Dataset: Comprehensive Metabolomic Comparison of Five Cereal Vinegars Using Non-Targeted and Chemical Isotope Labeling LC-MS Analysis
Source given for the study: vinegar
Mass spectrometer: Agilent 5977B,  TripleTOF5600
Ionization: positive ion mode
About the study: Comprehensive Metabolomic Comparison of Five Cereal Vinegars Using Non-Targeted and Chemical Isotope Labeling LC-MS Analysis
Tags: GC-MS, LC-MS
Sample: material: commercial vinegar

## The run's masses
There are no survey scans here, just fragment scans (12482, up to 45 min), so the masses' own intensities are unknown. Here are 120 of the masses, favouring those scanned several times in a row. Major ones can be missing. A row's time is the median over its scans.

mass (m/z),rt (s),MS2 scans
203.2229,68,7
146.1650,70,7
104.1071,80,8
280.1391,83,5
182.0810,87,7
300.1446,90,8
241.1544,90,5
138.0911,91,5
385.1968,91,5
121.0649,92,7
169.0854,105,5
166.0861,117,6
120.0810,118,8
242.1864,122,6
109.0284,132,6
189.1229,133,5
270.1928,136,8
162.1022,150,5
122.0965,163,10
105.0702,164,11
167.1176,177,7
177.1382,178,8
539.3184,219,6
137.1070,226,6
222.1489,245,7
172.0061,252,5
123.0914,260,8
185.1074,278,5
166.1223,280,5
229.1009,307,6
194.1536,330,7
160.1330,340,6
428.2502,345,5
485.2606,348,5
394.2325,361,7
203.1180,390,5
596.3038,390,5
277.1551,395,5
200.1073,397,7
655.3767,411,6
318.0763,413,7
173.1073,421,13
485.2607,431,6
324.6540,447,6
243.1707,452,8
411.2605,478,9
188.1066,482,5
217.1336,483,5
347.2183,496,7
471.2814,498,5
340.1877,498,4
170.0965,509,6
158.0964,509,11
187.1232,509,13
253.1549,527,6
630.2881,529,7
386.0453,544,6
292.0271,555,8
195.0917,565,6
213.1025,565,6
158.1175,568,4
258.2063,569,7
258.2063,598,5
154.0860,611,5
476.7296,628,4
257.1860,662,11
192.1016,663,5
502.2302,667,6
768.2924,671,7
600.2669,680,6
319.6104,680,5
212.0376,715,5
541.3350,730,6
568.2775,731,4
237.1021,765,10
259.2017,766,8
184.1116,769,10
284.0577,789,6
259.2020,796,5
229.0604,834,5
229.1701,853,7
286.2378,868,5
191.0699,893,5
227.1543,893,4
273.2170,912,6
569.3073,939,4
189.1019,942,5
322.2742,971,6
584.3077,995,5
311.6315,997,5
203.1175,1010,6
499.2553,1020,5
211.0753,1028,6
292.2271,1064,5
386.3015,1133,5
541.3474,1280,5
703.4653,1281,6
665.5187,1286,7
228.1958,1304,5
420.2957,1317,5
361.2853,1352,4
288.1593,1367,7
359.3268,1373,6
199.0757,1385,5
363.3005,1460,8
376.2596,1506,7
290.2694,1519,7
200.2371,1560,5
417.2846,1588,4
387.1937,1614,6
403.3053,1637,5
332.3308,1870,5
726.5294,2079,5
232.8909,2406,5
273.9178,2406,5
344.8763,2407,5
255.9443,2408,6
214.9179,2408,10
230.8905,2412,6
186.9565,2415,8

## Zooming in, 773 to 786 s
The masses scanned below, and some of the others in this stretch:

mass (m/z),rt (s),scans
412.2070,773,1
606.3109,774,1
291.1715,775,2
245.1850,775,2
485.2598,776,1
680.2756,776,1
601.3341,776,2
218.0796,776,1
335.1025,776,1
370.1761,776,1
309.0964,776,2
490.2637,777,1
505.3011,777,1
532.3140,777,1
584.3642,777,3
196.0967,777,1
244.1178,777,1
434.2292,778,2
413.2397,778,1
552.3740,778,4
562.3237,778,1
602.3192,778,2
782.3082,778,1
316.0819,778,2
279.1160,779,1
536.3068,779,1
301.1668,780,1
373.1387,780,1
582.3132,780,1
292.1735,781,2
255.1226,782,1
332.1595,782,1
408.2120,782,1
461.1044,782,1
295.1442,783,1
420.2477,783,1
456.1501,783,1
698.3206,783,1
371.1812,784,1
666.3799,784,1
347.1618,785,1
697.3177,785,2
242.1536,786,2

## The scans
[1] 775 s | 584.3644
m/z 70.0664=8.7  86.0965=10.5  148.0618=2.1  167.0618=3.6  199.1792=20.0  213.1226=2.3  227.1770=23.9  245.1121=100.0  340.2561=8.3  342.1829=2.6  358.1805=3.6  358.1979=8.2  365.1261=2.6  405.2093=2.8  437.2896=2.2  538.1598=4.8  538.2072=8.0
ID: Likely formula C28H49N5O8 ([M+H]+, ion C28H50N5O8+).
Fragment ions: 358.1979 C16H28N3O6+ | 340.2561 C13H34N5O5+ | 227.1770 C12H23N2O2+ | 86.0965 C5H12N+ | 70.0664 C4H8N+

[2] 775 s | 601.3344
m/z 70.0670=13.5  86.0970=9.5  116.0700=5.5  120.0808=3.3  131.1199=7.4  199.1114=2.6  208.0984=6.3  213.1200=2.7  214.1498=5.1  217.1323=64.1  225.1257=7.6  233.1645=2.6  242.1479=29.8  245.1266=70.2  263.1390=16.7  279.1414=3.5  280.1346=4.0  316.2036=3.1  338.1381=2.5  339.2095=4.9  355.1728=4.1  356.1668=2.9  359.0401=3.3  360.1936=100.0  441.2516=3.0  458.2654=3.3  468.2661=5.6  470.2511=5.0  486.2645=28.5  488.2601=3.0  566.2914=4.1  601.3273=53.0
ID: By mass alone: 116.0700 C5H10NO2+, 86.0970 C5H12N+.

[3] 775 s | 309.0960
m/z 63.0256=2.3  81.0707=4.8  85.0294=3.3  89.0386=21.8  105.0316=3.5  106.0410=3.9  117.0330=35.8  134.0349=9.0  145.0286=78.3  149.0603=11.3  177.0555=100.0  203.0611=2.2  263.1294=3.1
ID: Likely formula C15H16O7 ([M+H]+, ion C15H17O7+). Class: Cinnamic acids and derivatives.
Fragment ions: 177.0555 C10H9O3+ (loss of C5H8O4) | 149.0603 C9H9O2+ (loss of C6H8O5) | 145.0286 C9H5O2+ (loss of C6H12O5) | 117.0330 C8H5O+ (loss of C7H12O6) | 89.0386 C7H5+ | 81.0707 C6H9+

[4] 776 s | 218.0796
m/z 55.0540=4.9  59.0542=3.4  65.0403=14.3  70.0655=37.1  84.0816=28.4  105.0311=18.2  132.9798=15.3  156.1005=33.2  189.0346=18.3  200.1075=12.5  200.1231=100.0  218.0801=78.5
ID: By mass alone: 84.0816 C5H10N+, 70.0655 C4H8N+.

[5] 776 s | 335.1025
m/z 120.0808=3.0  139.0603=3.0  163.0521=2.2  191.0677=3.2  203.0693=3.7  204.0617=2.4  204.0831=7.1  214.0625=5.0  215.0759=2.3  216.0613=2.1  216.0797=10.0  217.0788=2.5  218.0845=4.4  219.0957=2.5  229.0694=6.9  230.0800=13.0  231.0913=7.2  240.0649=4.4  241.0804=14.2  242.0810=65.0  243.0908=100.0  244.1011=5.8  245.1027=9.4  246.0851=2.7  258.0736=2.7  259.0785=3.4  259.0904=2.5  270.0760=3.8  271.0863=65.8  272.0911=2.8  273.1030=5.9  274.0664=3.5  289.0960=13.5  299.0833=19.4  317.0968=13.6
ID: Likely formula C19H14N2O4 ([M+H]+, ion C19H15N2O4+).
Fragment ions: 299.0833 C19H11N2O2+ (loss of 2 H2O) | 289.0960 C18H13N2O2+ (loss of CH2O2) | 273.1030 C18H13N2O+ (loss of CH2O3) | 271.0863 C18H11N2O+ (loss of CH2O2 + H2O) | 243.0908 C17H11N2+ (loss of C2H4O4) | 242.0810 C14H12NO3+ (loss of C5H3NO) | 240.0649 C14H10NO3+ (loss of C5H5NO) | 231.0913 C16H11N2+ (loss of C3H4O4) | 216.0797 C13H12O3+•

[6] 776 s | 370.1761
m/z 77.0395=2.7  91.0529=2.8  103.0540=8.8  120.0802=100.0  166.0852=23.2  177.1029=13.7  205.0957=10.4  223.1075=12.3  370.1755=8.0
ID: [M+H]+ of C20H23N3O4; probably Phe-Gly-Phe, NC(Cc1ccccc1)C(=O)NCC(=O)NC(Cc1ccccc1)C(=O)O or a near isomer.
Fragment ions: 370.1755 C20H24N3O4+ (precursor) | 223.1075 C11H15N2O3+ (loss of C9H9NO) | 177.1029 C10H13N2O+ (loss of C10H11NO3) | 120.0802 C8H10N+ | 103.0540 C8H7+

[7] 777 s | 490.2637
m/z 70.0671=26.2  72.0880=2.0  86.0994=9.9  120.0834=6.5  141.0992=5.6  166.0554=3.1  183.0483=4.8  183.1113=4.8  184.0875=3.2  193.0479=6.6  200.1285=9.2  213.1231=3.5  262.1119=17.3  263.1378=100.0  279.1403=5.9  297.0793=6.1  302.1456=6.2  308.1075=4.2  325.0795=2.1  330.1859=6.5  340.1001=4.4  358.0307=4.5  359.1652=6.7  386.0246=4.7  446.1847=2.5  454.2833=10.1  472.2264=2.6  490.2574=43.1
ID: Tentative composition C24H36N5O6+. This spectrum alone may not be enough to confirm it.
Fragment ions: 302.1456 C11H20N5O5+ (loss of C13H16O) | 279.1403 C19H19O2+ | 262.1119 C17H14N2O+• | 200.1285 C10H18NO3+
Chance of each structure for C24H35N5O6 [M+H]+: 0.12 CC(C)C(NC(=O)C1CCCN1C(=O)C(Cc1ccccc1)NC(=O)C(N)CCC(N)=O)C(=O)O (in silico) | 0.88 none of these

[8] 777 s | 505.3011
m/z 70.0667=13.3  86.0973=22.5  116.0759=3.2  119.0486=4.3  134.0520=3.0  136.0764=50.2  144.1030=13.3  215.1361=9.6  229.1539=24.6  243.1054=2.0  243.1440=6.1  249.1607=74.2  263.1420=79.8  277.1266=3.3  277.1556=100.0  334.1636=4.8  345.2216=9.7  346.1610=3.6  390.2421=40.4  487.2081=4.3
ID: Likely formula C26H40N4O6 ([M+H]+, ion C26H41N4O6+).
Fragment ions: 277.1556 C15H21N2O3+ | 249.1607 C14H21N2O2+ | 229.1539 C11H21N2O3+ | 144.1030 C7H14NO2+ | 136.0764 C8H10NO+ | 119.0486 C8H7O+ | 86.0973 C5H12N+

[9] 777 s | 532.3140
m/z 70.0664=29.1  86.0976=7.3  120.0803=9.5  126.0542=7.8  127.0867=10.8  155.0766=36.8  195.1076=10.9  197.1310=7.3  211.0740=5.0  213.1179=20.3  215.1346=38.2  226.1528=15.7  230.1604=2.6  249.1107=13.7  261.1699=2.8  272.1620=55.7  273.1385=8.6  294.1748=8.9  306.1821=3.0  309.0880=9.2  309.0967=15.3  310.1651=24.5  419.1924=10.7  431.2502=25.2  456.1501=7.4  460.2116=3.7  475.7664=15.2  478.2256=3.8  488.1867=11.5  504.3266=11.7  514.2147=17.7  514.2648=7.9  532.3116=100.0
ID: Tentative composition C27H42N5O6+.

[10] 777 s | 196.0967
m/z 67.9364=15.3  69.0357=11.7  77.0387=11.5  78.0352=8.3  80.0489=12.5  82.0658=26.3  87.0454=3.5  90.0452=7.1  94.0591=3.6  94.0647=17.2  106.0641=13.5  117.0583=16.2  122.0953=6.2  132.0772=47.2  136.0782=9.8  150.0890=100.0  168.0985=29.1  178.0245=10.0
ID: Composition C10H14NO3+; not identified further. A better scan would help confirm this.

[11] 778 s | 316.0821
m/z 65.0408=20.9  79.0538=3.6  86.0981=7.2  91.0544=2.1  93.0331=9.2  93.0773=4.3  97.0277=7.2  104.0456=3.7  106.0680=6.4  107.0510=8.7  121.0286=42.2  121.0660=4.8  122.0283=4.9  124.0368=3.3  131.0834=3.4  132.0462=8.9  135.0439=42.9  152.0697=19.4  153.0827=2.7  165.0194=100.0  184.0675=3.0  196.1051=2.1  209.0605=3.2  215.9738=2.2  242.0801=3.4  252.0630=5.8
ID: Composition C16H14NO6+; not identified further.
Fragment ions: 165.0194 C8H5O4+ (loss of C8H9NO2) | 135.0439 C8H7O2+ (loss of C8H7NO4) | 121.0660 C8H9O+ (loss of C8H5NO5) | 121.0286 C7H5O2+ (loss of C9H9NO4) | 97.0277 C5H5O2+ | 93.0331 C6H5O+

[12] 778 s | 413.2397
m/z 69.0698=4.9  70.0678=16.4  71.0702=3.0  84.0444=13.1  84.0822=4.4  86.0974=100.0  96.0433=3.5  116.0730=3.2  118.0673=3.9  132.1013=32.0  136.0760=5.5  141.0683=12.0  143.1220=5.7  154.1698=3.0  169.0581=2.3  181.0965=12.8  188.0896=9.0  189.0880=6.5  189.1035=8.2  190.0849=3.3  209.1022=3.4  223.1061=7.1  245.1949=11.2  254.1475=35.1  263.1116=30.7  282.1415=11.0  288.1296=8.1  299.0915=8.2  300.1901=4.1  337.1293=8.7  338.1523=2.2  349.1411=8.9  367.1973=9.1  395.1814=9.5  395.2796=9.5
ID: Tentative composition C19H33N4O6+.
Fragment ions: 367.1973 C17H27N4O5+ (loss of C2H6O) | 189.1035 C11H13N2O+ | 189.0880 C7H13N2O4+ | 181.0965 C9H13N2O2+ | 136.0760 C8H10NO+ | 132.1013 C6H14NO2+ | 86.0974 C5H12N+ | 84.0444 C4H6NO+ | 69.0698 C5H9+

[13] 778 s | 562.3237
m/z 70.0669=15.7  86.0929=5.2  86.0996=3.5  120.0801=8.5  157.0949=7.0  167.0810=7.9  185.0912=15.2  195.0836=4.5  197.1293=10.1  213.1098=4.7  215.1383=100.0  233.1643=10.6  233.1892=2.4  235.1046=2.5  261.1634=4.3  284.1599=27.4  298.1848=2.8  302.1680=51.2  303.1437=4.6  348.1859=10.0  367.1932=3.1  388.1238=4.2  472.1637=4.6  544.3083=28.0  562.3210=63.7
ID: Likely formula C28H43N5O7 ([M+H]+, ion C28H44N5O7+). Class: Polypeptides.
Fragment ions: 562.3210 C28H44N5O7+ (precursor) | 303.1437 C14H23O7+ | 284.1599 C13H22N3O4+ | 261.1634 C20H21+ | 213.1098 C6H17N2O6+ | 197.1293 C10H17N2O2+ | 185.0912 C6H11N5O2+• | 167.0810 C8H11N2O2+ | 120.0801 C8H10N+

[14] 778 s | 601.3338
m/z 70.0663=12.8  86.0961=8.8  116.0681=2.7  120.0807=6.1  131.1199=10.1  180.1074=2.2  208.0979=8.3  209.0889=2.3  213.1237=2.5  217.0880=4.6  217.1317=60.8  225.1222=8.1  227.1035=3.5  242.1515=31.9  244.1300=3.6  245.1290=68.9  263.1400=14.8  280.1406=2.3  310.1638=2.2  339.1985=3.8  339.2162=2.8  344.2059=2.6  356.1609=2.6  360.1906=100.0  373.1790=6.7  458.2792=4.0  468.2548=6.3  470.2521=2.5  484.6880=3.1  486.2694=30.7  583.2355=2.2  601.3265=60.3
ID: By mass alone: 120.0807 C8H10N+, 86.0961 C5H12N+, 70.0663 C4H8N+.

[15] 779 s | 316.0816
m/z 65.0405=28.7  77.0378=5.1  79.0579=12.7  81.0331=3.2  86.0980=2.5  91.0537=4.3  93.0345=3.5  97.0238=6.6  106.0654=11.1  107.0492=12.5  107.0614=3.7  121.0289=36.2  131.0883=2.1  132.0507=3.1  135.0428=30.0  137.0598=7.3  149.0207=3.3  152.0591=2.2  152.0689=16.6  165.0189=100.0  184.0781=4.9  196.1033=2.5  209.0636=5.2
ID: Likely formula C16H13NO6 ([M+H]+, ion C16H14NO6+).
Fragment ions: 165.0189 C8H5O4+ (loss of C8H9NO2) | 137.0598 C8H9O2+ (loss of C8H5NO4) | 121.0289 C7H5O2+ (loss of C9H9NO4) | 107.0492 C7H7O+ | 106.0654 C7H8N+ | 91.0537 C7H7+ | 77.0378 C6H5+

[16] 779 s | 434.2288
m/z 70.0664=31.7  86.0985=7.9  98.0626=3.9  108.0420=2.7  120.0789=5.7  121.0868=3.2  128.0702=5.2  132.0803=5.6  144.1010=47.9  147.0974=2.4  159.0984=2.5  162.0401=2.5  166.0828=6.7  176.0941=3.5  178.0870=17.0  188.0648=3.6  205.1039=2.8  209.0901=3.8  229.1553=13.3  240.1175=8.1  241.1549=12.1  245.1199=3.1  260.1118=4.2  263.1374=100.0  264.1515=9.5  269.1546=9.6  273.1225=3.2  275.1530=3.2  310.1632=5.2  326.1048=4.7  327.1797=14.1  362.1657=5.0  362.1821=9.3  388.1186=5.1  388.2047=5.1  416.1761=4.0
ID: Likely formula C22H31N3O6 ([M+H]+, ion C22H32N3O6+).
Fragment ions: 269.1546 C18H21O2+ (loss of C4H11N3O4) | 260.1118 C11H18NO6+ (loss of C11H14N2) | 241.1549 C12H21N2O3+ (loss of C10H11NO3) | 229.1553 C11H21N2O3+ | 178.0870 C10H12NO2+ | 166.0828 C4H12N3O4+ | 132.0803 C9H10N+ | 128.0702 C6H10NO2+ | 70.0664 C4H8N+

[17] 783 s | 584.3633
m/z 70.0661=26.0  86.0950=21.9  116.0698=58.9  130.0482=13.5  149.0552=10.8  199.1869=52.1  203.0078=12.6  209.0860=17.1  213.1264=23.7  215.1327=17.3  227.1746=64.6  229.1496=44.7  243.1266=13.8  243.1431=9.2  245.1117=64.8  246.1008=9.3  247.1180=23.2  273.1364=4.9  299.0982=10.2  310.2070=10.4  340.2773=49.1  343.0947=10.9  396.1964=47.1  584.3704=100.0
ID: Likely formula C28H49N5O8 ([M+H]+, ion C28H50N5O8+). A better scan would help confirm this.
Fragment ions: 584.3704 C28H50N5O8+ (precursor) | 310.2070 C20H26N2O+• | 299.0982 C11H15N4O6+ | 273.1364 C14H17N4O2+ | 245.1117 C8H15N5O4+• | 243.1266 C15H17NO2+• | 213.1264 C13H15N3+• | 203.0078 C6H5NO7+• | 149.0552 C4H9N2O4+ | 70.0661 C4H8N+

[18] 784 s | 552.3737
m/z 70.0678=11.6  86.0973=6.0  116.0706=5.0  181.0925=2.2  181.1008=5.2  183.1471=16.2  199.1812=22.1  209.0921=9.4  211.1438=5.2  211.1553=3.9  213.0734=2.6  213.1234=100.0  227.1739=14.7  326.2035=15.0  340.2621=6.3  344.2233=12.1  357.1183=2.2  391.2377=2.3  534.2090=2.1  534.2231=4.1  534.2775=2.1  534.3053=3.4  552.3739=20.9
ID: Likely formula C28H49N5O6 ([M+H]+, ion C28H50N5O6+). Class: Polypeptides.
Fragment ions: 552.3739 C28H50N5O6+ (precursor) | 344.2233 C21H30NO3+ | 326.2035 C11H28N5O6+ | 213.1234 C10H17N2O3+ | 211.1438 C11H19N2O2+ | 209.0921 C10H13N2O3+ | 199.1812 C11H23N2O+ | 181.1008 C14H13+ | 116.0706 C5H10NO2+ | 86.0973 C5H12N+

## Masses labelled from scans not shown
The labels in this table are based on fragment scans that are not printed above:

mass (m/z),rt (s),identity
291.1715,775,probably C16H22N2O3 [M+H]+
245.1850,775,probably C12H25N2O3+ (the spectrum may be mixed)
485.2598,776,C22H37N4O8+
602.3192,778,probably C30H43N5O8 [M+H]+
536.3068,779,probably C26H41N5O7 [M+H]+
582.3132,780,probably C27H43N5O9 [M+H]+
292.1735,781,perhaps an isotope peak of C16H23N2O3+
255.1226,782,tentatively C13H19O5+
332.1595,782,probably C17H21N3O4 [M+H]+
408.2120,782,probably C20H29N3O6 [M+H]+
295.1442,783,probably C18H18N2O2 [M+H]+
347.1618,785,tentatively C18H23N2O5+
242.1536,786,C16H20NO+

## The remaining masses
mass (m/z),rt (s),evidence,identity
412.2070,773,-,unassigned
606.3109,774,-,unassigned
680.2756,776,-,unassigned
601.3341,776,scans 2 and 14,unassigned
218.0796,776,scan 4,unassigned
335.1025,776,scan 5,probably C19H14N2O4 [M+H]+
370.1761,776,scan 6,"likely Phe-Gly-Phe or an isomer, C20H23N3O4 [M+H]+"
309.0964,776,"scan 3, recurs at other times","probably C15H16O7 [M+H]+ (perhaps background, or a peak's tail)"
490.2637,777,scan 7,tentatively C24H36N5O6+
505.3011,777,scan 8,probably C26H40N4O6 [M+H]+
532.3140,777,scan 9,tentatively C27H42N5O6+
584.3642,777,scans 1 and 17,probably C28H49N5O8 [M+H]+
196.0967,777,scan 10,probably C10H14NO3+
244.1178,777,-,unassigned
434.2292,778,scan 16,probably C22H31N3O6 [M+H]+
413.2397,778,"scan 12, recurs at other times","tentatively C19H33N4O6+ (perhaps background, or a peak's tail)"
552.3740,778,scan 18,probably C28H49N5O6 [M+H]+
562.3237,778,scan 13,probably C28H43N5O7 [M+H]+
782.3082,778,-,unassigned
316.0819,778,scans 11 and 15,probably C16H13NO6 [M+H]+
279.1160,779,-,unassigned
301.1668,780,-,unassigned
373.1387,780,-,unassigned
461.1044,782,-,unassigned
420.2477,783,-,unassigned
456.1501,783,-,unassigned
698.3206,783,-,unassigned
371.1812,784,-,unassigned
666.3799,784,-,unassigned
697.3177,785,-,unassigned